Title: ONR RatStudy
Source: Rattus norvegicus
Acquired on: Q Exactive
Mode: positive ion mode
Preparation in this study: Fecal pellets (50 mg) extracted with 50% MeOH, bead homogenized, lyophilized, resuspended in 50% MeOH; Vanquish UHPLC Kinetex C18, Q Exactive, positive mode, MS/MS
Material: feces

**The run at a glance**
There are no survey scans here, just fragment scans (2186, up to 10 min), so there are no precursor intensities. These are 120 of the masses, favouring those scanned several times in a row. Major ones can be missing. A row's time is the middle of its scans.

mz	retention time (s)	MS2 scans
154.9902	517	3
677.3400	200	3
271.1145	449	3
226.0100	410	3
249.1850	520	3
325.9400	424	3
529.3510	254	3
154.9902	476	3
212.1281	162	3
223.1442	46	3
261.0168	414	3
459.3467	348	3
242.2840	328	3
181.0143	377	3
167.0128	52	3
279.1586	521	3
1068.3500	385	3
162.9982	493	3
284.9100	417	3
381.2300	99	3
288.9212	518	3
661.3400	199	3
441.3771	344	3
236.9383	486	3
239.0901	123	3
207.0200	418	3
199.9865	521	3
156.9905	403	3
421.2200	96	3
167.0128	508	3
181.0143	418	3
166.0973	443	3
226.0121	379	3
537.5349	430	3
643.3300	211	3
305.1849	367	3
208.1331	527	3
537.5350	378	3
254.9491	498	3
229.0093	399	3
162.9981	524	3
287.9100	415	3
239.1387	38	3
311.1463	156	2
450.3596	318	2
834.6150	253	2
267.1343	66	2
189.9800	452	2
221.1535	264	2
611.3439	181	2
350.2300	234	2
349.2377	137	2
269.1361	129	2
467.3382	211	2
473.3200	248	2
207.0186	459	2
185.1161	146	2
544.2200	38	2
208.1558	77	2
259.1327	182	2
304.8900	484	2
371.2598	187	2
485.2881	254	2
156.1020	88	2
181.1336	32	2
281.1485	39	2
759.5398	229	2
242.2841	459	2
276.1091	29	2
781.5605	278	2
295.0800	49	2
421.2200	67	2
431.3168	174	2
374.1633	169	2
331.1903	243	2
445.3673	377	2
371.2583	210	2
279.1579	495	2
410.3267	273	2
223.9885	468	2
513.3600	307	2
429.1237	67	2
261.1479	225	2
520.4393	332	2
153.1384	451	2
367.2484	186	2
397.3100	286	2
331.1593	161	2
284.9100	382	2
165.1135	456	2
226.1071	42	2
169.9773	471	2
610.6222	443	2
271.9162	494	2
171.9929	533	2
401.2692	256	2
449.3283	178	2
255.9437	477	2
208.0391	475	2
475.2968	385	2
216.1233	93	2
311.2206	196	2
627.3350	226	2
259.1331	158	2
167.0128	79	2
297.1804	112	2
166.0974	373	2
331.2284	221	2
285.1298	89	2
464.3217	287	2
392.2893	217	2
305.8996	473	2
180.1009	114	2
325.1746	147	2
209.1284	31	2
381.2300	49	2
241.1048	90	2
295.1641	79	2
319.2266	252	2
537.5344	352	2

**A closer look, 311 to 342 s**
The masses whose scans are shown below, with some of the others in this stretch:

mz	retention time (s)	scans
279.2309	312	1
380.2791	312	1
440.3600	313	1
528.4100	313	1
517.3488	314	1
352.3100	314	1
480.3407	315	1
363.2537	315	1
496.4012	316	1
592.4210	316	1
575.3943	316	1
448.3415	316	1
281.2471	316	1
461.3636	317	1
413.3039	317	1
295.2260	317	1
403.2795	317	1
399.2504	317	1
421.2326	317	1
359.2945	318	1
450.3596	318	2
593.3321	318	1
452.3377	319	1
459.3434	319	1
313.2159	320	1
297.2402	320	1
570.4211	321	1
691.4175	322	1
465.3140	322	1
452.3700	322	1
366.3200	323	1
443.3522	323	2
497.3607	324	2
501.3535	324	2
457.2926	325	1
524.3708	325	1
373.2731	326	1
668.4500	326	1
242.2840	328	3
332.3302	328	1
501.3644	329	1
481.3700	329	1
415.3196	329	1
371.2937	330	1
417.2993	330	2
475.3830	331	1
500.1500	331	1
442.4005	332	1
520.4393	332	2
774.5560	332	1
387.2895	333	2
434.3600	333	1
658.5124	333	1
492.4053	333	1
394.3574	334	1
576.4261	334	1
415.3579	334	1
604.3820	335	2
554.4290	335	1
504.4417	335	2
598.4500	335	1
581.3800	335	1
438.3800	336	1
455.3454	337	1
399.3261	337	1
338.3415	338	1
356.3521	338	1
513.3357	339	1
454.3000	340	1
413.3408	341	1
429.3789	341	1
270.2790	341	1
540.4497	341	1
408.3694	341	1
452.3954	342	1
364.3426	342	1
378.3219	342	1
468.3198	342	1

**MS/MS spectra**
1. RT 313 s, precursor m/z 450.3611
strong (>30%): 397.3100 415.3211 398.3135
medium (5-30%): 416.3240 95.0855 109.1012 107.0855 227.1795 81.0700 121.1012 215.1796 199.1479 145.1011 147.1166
Ion C27H48NO4+, likely [M+NH4]+ of C27H44O4; structure open. Confidence 0.89. Class: Steroids and steroid derivatives.
Candidates for C27H44O4 [M+NH4]+, with the chance of each:
  17% 3beta,7alpha-Dihydroxy-5-cholestenoate, CC(CCCC(C)C1CCC2C3C(O)C=C4CC(O)CCC4(C)C3CCC12C)C(=O)O
  3% CC(CCCC(C)C1CCC2C3=CCC4CC(O)CCC4(C)C3CC(O)C21C)C(=O)O (in silico)
  80% none of these
Annotated peaks:
  415.3211: C27H43O3+
  397.3100: C27H41O2+
  227.1795: C17H23+
  215.1796: C16H23+
  199.1479: C15H19+
  147.1166: C11H15+
  145.1011: C11H13+
  109.1012: C8H13+
  107.0855: C8H11+
  95.0855: C7H11+
  81.0700: C6H9+

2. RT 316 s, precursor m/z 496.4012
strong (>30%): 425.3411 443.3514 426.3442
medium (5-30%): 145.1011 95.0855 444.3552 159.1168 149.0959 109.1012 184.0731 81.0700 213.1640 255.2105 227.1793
Ion C29H54NO5+, likely [M+NH4]+ of C29H50O5; structure open. Confidence 0.96. Class: Steroids and steroid derivatives.
Annotated peaks:
  443.3514: C29H47O3+
  425.3411: C29H45O2+
  255.2105: C19H27+
  227.1793: C17H23+
  213.1640: C16H21+
  159.1168: C12H15+
  149.0959: C10H13O+
  145.1011: C11H13+
  109.1012: C8H13+
  95.0855: C7H11+
  81.0700: C6H9+

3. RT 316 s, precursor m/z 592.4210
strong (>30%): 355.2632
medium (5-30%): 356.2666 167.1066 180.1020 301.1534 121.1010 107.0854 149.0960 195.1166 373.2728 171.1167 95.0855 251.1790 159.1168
Ion C34H58NO7+, likely [M+NH4]+ of C34H54O7; structure open. Confidence 0.83.
Annotated peaks:
  373.2728: C24H37O3+
  355.2632: C24H35O2+
  301.1534: C14H23NO6+•
  251.1790: C19H23+
  195.1166: C15H15+
  180.1020: C10H14NO2+
  171.1167: C13H15+
  167.1066: C10H15O2+
  159.1168: C12H15+
  149.0960: C10H13O+
  107.0854: C8H11+
  95.0855: C7H11+

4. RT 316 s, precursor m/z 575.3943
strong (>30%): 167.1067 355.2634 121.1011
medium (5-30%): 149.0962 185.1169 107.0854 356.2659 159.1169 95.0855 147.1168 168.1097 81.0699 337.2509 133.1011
Elutes with scan 3, and the two masses fit one molecule, C34H54O7, as [M+NH4]+ there and [M+H]+ here. The ion is then C34H55O7+.
Annotated peaks:
  355.2634: C24H35O2+
  337.2509: C24H33O+
  185.1169: C10H17O3+
  167.1067: C10H15O2+
  159.1169: C12H15+
  149.0962: C10H13O+
  147.1168: C11H15+
  107.0854: C8H11+
  95.0855: C7H11+
  81.0699: C6H9+

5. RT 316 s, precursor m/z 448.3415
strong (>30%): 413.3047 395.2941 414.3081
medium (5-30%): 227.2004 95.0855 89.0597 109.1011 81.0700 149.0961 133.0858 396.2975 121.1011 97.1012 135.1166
Ion C27H46NO4+, likely [M+NH4]+ of C27H42O4; structure open. Confidence 0.90.
Candidates for C27H42O4 [M+NH4]+, with the chance of each:
  11% CC(CCCC(C)C1CCC2C3C(O)CC4=CC(=O)CCC4(C)C3CCC12C)C(=O)O
  89% none of these
Annotated peaks:
  413.3047: C27H41O3+
  395.2941: C27H39O2+
  227.2004: C14H27O2+
  149.0961: C10H13O+
  135.1166: C10H15+
  109.1011: C8H13+
  97.1012: C7H13+
  95.0855: C7H11+
  81.0700: C6H9+

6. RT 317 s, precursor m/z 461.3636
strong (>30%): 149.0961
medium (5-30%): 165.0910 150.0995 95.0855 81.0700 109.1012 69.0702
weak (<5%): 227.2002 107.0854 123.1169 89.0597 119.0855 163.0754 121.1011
Best ion formula, uncertain: C29H49O4+. Confidence 0.82.
Annotated peaks:
  227.2002: C14H27O2+
  165.0910: C10H13O2+
  149.0961: C10H13O+
  123.1169: C9H15+
  119.0855: C9H11+
  109.1012: C8H13+
  107.0854: C8H11+
  95.0855: C7H11+
  81.0700: C6H9+
  69.0702: C5H9+

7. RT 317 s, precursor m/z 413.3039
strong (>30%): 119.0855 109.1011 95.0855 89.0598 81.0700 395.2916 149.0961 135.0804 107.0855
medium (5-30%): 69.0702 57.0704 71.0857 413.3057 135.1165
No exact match. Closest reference: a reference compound, CC1(C(=O)O)CCC2(C)CCC3(C)C(=C2C1)CC(=O)C1C2(C)CCC(=O)C(C)(C)C2CCC13C ([M+H]+ 469.3312), shifted by -56.0262 (-C3H4O). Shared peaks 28, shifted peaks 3. That gives C27H40O3 ([M+H]+). The formula is firmer than the structure.
Annotated peaks:
  413.3057: C27H41O3+ precursor
  395.2916: C27H39O2+
  149.0961: C10H13O+
  135.1165: C10H15+
  135.0804: C9H11O+
  119.0855: C9H11+
  109.1011: C8H13+
  107.0855: C8H11+
  95.0855: C7H11+
  81.0700: C6H9+
  69.0702: C5H9+

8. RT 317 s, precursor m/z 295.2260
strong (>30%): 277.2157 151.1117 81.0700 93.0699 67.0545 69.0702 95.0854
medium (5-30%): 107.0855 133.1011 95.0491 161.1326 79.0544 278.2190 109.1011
Ion C18H31O3+, likely [M+H]+ of C18H30O3; structure open. Confidence 0.99. Class: Fatty Acyls.
Annotated peaks:
  277.2157: C18H29O2+
  161.1326: C12H17+
  151.1117: C10H15O+
  109.1011: C8H13+
  107.0855: C8H11+
  95.0854: C7H11+
  95.0491: C6H7O+
  93.0699: C7H9+
  81.0700: C6H9+
  79.0544: C6H7+
  69.0702: C5H9+
  67.0545: C5H7+

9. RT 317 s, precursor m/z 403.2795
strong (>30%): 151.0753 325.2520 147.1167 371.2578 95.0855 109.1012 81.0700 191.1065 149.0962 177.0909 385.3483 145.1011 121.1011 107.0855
Fragments with one fitting formula: 147.1167 C11H15+, 145.1011 C11H13+, 109.1012 C8H13+, 107.0855 C8H11+, 95.0855 C7H11+, 81.0700 C6H9+.

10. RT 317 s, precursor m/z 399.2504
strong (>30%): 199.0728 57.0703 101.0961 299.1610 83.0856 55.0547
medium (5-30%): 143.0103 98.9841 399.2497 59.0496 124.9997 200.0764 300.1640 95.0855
Best structure, with high confidence: Tri(butoxyethyl)phosphate, CCCCOCCOP(=O)(OCCOCCCC)OCCOCCCC (C18H39O7P, [M+H]+). Confidence 0.96. Class: Organic phosphoric acids and derivatives.
Candidates for C18H39O7P [M+H]+, with the chance of each:
  96% Tri(butoxyethyl)phosphate, CCCCOCCOP(=O)(OCCOCCCC)OCCOCCCC
  4% none of these
Annotated peaks:
  399.2497: C18H40O7P+ precursor
  299.1610: C12H28O6P+ from *OP(=O)(OCCOCCCC)OCCOCCCC
  199.0728: C6H16O5P+
  143.0103: C2H8O5P+
  124.9997: C2H6O4P+
  101.0961: C6H13O+ from *CCOCCCC
  98.9841: H4O4P+
  95.0855: C7H11+
  83.0856: C6H11+
  59.0496: C3H7O+
  57.0703: C4H9+ from *CCCC
  55.0547: C4H7+

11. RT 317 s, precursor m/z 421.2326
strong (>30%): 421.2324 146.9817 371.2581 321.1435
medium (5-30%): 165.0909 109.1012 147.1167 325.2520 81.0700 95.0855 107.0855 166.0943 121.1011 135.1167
Elutes with scan 10, and together they fit one molecule, C18H39O7P, as [M+H]+ there and [M+Na]+ here. Best structure, with high confidence: Tri(butoxyethyl)phosphate, CCCCOCCOP(=O)(OCCOCCCC)OCCOCCCC (C18H39O7P, [M+Na]+). This scan alone may not settle the call. Confidence 0.93.
Candidates for C18H39O7P [M+Na]+, with the chance of each:
  93% Tri(butoxyethyl)phosphate, CCCCOCCOP(=O)(OCCOCCCC)OCCOCCCC
  7% none of these
Annotated peaks:
  421.2324: C18H39NaO7P+ precursor
  325.2520: C16H38O4P+
  321.1435: C12H27NaO6P+
  165.0909: C10H13O2+
  147.1167: C11H15+
  146.9817: C2H5NaO4P+
  135.1167: C10H15+
  109.1012: C8H13+
  107.0855: C8H11+
  95.0855: C7H11+
  81.0700: C6H9+

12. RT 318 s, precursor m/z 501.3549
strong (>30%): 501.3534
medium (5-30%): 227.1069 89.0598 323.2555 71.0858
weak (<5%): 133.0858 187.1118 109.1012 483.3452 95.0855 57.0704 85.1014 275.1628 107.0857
Ion C29H50NaO5+, likely [M+Na]+ of C29H50O5; structure open. This scan alone may not settle the call. Confidence 0.71.
Annotated peaks:
  501.3534: C29H50NaO5+ precursor
  483.3452: C29H48NaO4+
  323.2555: C18H36NaO3+
  227.1069: C15H15O2+
  187.1118: C13H15O+
  109.1012: C8H13+
  107.0857: C8H11+
  95.0855: C7H11+
  85.1014: C6H13+
  71.0858: C5H11+
  57.0704: C4H9+

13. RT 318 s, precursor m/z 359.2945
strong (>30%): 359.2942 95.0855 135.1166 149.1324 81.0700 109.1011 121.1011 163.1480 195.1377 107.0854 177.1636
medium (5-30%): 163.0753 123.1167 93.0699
Ion formula C24H39O2+; adduct and structure open. Confidence 1.00. Class: Steroids and steroid derivatives.
Annotated peaks:
  359.2942: C24H39O2+ precursor
  195.1377: C12H19O2+
  177.1636: C13H21+
  163.1480: C12H19+
  163.0753: C10H11O2+
  149.1324: C11H17+
  135.1166: C10H15+
  123.1167: C9H15+
  109.1011: C8H13+
  107.0854: C8H11+
  95.0855: C7H11+
  93.0699: C7H9+
  81.0700: C6H9+

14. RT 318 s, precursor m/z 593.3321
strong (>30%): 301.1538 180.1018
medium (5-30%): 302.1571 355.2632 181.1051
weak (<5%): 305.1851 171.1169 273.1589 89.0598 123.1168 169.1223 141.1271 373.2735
Ion C33H45N4O6+, likely [M+H]+ of C33H44N4O6; structure open. Confidence 0.97. Class: Tetrapyrroles and derivatives.
Candidates for C33H44N4O6 [M+H]+, with the chance of each:
  45% Urobilinogen, CCC1=C(C)C(Cc2[nH]c(Cc3[nH]c(CC4NC(=O)C(C)=C4CC)c(C)c3CCC(=O)O)c(CCC(=O)O)c2C)NC1=O
  55% none of these
Annotated peaks:
  355.2632: C24H35O2+
  301.1538: C17H21N2O3+
  180.1018: C10H14NO2+

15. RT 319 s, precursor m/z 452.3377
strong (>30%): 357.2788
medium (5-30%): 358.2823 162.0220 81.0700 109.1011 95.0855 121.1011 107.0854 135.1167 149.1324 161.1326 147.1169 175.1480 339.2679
Ion C26H46NO5+, likely [M+NH4]+ of C26H42O5; structure open. Confidence 0.76. Class: Steroids and steroid derivatives.
Candidates for C26H42O5 [M+NH4]+, with the chance of each:
  14% CC(=O)OC1CC2CC(O)CCC2(C)C2CCC3(C)C(C(C)CCC(=O)O)CCC3C12
  7% CC(=O)OC1CC2C(CCC3CC(O)CCC32C)C2CCC(C(C)CCC(=O)O)C12C
  3% CC(=O)OC1CCC2(C)C3CCC4(C)C(C(C)CCC(=O)O)CCC4C3CCC2(O)C1
  76% none of these
Annotated peaks:
  357.2788: C24H37O2+
  339.2679: C24H35O+
  175.1480: C13H19+
  161.1326: C12H17+
  149.1324: C11H17+
  147.1169: C11H15+
  135.1167: C10H15+
  109.1011: C8H13+
  107.0854: C8H11+
  95.0855: C7H11+
  81.0700: C6H9+

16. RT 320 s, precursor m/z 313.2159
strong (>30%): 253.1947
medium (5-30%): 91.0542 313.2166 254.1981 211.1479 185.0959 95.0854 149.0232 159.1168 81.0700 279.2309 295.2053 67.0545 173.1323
Ion formula C21H29O2+; adduct and structure open. Confidence 1.00.
Annotated peaks:
  313.2166: C21H29O2+ precursor
  295.2053: C21H27O+
  253.1947: C19H25+
  211.1479: C16H19+
  185.0959: C13H13O+
  173.1323: C13H17+
  159.1168: C12H15+
  95.0854: C7H11+
  91.0542: C7H7+
  81.0700: C6H9+
  67.0545: C5H7+

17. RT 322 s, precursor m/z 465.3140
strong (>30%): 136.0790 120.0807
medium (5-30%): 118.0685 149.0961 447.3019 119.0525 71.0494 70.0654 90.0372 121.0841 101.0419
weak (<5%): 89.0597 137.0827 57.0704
Ion C26H45N2O3S+, likely [M+H]+ of C26H44N2O3S; structure open. Confidence 0.78. Class: Carboxylic acids and derivatives.
Candidates for C26H44N2O3S [M+H]+, with the chance of each:
  17% CCCCCCCCCCCC(=O)NC(Cc1ccccc1)C(=O)NC(CO)CCSC (in silico)
  83% none of these
Annotated peaks:
  447.3019: C26H43N2O2S+
  149.0961: C10H13O+
  136.0790: C5H14NOS+
  120.0807: C8H10N+
  119.0525: C5H11OS+
  118.0685: C5H12NS+
  101.0419: C5H9S+
  90.0372: C3H8NS+
  71.0494: C4H7O+
  70.0654: C4H8N+
  57.0704: C4H9+

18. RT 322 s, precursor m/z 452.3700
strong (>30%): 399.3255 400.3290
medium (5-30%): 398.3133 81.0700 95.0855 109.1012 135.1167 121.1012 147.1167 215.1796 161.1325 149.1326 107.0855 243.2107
Ion C27H50NO4+, likely [M+NH4]+ of C27H46O4; structure open. Confidence 0.92. Class: Steroids and steroid derivatives.
Candidates for C27H46O4 [M+NH4]+, with the chance of each:
  29% 3beta,7beta-Dihydroxy-5beta-cholestan-26-oic acid, CC(CCCC(C)C1CCC2C3C(O)CC4CC(O)CCC4(C)C3CCC12C)C(=O)O
  10% 3beta,12alpha-Dihydroxy-5beta-cholestan-26-oic acid, CC(CCCC(C)C1CCC2C3CCC4CC(O)CCC4(C)C3CC(O)C12C)C(=O)O
  61% none of these
Annotated peaks:
  399.3255: C27H43O2+
  243.2107: C18H27+
  215.1796: C16H23+
  161.1325: C12H17+
  149.1326: C11H17+
  147.1167: C11H15+
  135.1167: C10H15+
  109.1012: C8H13+
  107.0855: C8H11+
  95.0855: C7H11+
  81.0700: C6H9+

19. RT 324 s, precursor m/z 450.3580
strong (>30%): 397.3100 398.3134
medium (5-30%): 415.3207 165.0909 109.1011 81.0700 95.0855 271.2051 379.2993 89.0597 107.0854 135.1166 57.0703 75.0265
Ion C27H48NO4+, likely [M+NH4]+ of C27H44O4; structure open. Confidence 0.96. Class: Steroids and steroid derivatives.
Annotated peaks:
  415.3207: C27H43O3+
  397.3100: C27H41O2+
  379.2993: C27H39O+
  165.0909: C10H13O2+
  135.1166: C10H15+
  109.1011: C8H13+
  107.0854: C8H11+
  95.0855: C7H11+
  81.0700: C6H9+
  57.0703: C4H9+

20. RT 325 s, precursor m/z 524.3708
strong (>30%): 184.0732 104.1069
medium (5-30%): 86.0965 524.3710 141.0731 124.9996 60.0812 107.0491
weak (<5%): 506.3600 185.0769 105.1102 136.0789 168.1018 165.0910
Fragments are those of a lysophosphatidylcholine. Mass fits LPC 18:0, C26H54NO7P, as [M+H]+. The spectrum gives chain length, not branching or attachment site.
Annotated peaks:
  524.3710: C26H55NO7P+ precursor
  506.3600: C26H53NO6P+
  184.0732: C5H15NO4P+
  124.9996: C2H6O4P+
  107.0491: C7H7O+
  104.1069: C5H14NO+
  86.0965: C5H12N+
  60.0812: C3H10N+

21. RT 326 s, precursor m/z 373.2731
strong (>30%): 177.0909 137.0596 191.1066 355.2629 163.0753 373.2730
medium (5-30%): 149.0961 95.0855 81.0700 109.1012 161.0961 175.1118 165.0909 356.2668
Ion formula C24H37O3+; adduct and structure open. Confidence 0.99.
Annotated peaks:
  373.2730: C24H37O3+ precursor
  355.2629: C24H35O2+
  191.1066: C12H15O2+
  177.0909: C11H13O2+
  175.1118: C12H15O+
  165.0909: C10H13O2+
  163.0753: C10H11O2+
  161.0961: C11H13O+
  149.0961: C10H13O+
  137.0596: C8H9O2+
  109.1012: C8H13+
  95.0855: C7H11+
  81.0700: C6H9+

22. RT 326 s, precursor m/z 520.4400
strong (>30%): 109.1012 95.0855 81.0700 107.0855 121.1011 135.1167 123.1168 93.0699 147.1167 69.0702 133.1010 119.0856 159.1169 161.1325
Best ion formula, uncertain: C32H58NO4+. This scan alone may not settle the call. Confidence 0.69.
Annotated peaks:
  161.1325: C12H17+
  159.1169: C12H15+
  147.1167: C11H15+
  135.1167: C10H15+
  123.1168: C9H15+
  119.0856: C9H11+
  109.1012: C8H13+
  107.0855: C8H11+
  95.0855: C7H11+
  93.0699: C7H9+
  81.0700: C6H9+
  69.0702: C5H9+

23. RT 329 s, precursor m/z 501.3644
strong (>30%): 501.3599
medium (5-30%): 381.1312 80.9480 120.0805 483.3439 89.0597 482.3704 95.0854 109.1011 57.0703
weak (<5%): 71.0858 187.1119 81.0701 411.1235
Fragments with one fitting formula: 120.0805 C8H10N+, 109.1011 C8H13+, 95.0854 C7H11+, 89.0597 C4H9O2+, 81.0701 C6H9+, 71.0858 C5H11+, 57.0703 C4H9+.

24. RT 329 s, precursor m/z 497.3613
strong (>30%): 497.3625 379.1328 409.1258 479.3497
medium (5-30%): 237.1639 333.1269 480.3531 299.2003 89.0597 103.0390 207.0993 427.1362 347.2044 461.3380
Best ion formula, uncertain: C30H50NaO4+. This scan alone may not settle the call.

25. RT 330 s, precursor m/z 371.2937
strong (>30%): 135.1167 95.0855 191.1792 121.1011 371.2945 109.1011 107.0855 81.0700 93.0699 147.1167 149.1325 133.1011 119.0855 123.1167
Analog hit: Ursolic acid | CC1CCC2(C(=O)O)CCC3(C)C(=CCC4C5(C)CCC(O)C(C)(C)C5CCC43C)C2C1C | [M+H-H2O]+ | delta -68.0626 | -C5H8. 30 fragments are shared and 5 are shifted. Ion formula C25H39O2+. The formula is firmer than the structure.
Annotated peaks:
  371.2945: C25H39O2+ precursor
  191.1792: C14H23+
  149.1325: C11H17+
  147.1167: C11H15+
  135.1167: C10H15+
  123.1167: C9H15+
  119.0855: C9H11+
  109.1011: C8H13+
  107.0855: C8H11+
  95.0855: C7H11+
  93.0699: C7H9+
  81.0700: C6H9+

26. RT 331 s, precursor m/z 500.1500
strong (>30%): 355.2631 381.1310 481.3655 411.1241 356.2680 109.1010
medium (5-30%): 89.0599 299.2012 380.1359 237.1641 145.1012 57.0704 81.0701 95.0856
Fragments with one fitting formula: 145.1012 C11H13+, 109.1010 C8H13+, 95.0856 C7H11+, 89.0599 C4H9O2+, 81.0701 C6H9+, 57.0704 C4H9+.

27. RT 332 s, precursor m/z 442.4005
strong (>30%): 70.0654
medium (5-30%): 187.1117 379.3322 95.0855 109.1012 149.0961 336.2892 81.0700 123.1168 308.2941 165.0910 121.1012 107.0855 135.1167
Fragments with one fitting formula: 135.1167 C10H15+, 123.1168 C9H15+, 109.1012 C8H13+, 107.0855 C8H11+, 95.0855 C7H11+, 81.0700 C6H9+, 70.0654 C4H8N+. Ranked ion formulas (unconfirmed): C25H52N3O3+ 0.30.

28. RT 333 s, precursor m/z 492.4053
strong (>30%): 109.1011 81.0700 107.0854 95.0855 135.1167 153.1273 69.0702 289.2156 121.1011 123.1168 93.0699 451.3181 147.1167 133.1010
Ion C30H54NO4+, likely [M+NH4]+ of C30H50O4; structure open. Confidence 0.94. Class: Prenol lipids.
Annotated peaks:
  289.2156: C19H29O2+
  153.1273: C10H17O+
  147.1167: C11H15+
  135.1167: C10H15+
  123.1168: C9H15+
  109.1011: C8H13+
  107.0854: C8H11+
  95.0855: C7H11+
  93.0699: C7H9+
  81.0700: C6H9+
  69.0702: C5H9+

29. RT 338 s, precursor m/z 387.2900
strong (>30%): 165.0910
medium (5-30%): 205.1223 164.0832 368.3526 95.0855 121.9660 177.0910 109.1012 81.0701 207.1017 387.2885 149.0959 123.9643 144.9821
Ion formula C25H39O3+; adduct and structure open. This scan alone may not settle the call. Confidence 0.96.
Annotated peaks:
  387.2885: C25H39O3+ precursor
  207.1017: C12H15O3+
  205.1223: C13H17O2+
  177.0910: C11H13O2+
  165.0910: C10H13O2+
  164.0832: C10H12O2+•
  149.0959: C10H13O+
  109.1012: C8H13+
  95.0855: C7H11+
  81.0701: C6H9+

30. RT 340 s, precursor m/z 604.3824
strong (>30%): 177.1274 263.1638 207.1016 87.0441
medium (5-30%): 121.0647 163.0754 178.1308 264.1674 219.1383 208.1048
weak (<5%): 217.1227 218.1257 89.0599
[M+NH4]+ of C34H50O8, probably Cc1cc(CCC(=O)OCCOCCOCCOC(=O)CCc2cc(C)c(O)c(C(C)(C)C)c2)cc(C(C)(C)C)c1O. Confidence 0.85. Class: Benzene and substituted derivatives.
Candidates for C34H50O8 [M+NH4]+, with the chance of each:
  85% Cc1cc(CCC(=O)OCCOCCOCCOC(=O)CCc2cc(C)c(O)c(C(C)(C)C)c2)cc(C(C)(C)C)c1O
  15% none of these
Annotated peaks:
  263.1638: C16H23O3+ from *CCOC(=O)CCc1cc(C)c(O)c(C(C)(C)C)c1
  219.1383: C14H19O2+ from *C(=O)CCc1cc(C)c(O)c(C(C)(C)C)c1
  207.1016: C12H15O3+
  177.1274: C12H17O+ from *Cc1cc(C)c(O)c(C(C)(C)C)c1
  163.0754: C10H11O2+
  121.0647: C8H9O+
  87.0441: C4H7O2+

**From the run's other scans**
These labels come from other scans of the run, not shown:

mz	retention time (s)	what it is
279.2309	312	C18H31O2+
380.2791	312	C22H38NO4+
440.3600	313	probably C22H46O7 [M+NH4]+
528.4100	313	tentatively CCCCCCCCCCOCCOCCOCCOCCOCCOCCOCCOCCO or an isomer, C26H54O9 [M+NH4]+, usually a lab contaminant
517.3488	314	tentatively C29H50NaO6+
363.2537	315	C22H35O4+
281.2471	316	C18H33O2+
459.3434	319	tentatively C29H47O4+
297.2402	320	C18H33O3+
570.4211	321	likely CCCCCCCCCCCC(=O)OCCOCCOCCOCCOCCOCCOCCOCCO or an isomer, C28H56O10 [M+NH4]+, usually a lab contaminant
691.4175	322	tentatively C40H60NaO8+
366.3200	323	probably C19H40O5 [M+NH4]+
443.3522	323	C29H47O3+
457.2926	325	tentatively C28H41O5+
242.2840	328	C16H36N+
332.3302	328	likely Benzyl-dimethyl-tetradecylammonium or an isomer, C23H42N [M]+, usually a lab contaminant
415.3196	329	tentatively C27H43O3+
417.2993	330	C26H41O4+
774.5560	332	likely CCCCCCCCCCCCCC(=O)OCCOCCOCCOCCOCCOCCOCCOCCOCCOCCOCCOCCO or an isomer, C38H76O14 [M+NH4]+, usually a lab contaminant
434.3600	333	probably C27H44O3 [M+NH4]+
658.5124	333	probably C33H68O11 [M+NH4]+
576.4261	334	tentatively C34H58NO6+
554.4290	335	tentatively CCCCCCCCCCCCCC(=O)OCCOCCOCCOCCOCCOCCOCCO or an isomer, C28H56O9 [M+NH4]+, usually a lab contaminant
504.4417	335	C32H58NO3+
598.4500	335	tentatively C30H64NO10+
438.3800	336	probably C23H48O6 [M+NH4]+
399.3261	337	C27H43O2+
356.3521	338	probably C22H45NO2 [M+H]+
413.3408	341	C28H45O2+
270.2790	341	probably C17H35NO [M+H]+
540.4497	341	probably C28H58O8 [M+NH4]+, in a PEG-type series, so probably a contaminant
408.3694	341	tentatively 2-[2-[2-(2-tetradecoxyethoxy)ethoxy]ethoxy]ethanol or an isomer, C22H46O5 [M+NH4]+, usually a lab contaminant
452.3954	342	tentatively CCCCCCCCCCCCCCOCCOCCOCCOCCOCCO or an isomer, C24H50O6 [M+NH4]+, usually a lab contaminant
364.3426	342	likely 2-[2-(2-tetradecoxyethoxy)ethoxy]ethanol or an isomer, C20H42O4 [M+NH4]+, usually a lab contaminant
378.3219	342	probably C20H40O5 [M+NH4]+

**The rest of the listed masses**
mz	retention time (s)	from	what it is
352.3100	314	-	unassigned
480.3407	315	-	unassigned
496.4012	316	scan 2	probably C29H50O5 [M+NH4]+
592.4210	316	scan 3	probably C34H54O7 [M+NH4]+
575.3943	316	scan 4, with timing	probably [M+H]+ of the molecule that gives 592.4210 (C34H54O7)
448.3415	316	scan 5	probably C27H42O4 [M+NH4]+
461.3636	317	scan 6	tentatively C29H49O4+
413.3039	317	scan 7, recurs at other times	probably C27H40O3 [M+H]+ (perhaps background, or a peak's tail)
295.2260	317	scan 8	probably C18H30O3 [M+H]+
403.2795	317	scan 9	unassigned
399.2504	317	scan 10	Tri(butoxyethyl)phosphate, C18H39O7P [M+H]+, usually a lab contaminant
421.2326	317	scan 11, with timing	probably [M+Na]+ of the molecule that gives 399.2504 (Tri(butoxyethyl)phosphate), usually a lab contaminant
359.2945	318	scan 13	C24H39O2+
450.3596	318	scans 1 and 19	probably C27H44O4 [M+NH4]+
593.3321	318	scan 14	probably C33H44N4O6 [M+H]+
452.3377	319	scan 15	probably C26H42O5 [M+NH4]+
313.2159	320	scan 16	C21H29O2+
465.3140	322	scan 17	probably C26H44N2O3S [M+H]+
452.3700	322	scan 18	probably C27H46O4 [M+NH4]+
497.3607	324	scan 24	tentatively C30H50NaO4+
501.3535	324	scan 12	probably C29H50O5 [M+Na]+
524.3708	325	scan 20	LPC 18:0, C26H54NO7P [M+H]+
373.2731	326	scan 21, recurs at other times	C24H37O3+ (perhaps background, or a peak's tail)
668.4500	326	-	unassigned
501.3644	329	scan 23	unassigned
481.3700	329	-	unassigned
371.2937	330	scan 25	C25H39O2+
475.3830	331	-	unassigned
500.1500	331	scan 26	unassigned
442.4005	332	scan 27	unassigned
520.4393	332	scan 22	tentatively C32H58NO4+
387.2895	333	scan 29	probably C25H39O3+
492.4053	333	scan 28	probably C30H50O4 [M+NH4]+
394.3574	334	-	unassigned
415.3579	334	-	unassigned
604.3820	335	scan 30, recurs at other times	likely Cc1cc(CCC(=O)OCCOCCOCCOC(=O)CCc2cc(C)c(O)c(C(C)(C)C)c2)cc(C(C)(C)C)c1O, C34H50O8 [M+NH4]+, usually a lab contaminant (perhaps background, or a peak's tail)
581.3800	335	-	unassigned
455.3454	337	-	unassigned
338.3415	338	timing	probably [M+H-H2O]+ of the molecule that gives 356.3521 (C22H45NO2)
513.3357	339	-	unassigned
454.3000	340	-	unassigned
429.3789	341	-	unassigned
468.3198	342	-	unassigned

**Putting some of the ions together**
- At 316 s, 2 masses probably come from one molecule, C34H54O7: 592.4210 [M+NH4]+ and 575.3943 [M+H]+.
- At 317 s, 2 masses probably come from one molecule, Tri(butoxyethyl)phosphate (C18H39O7P), usually a lab contaminant: 399.2504 [M+H]+ and 421.2326 [M+Na]+.
- At 338 s, 2 masses probably come from one molecule, C22H45NO2: 356.3521 [M+H]+ and 338.3415 [M+H-H2O]+.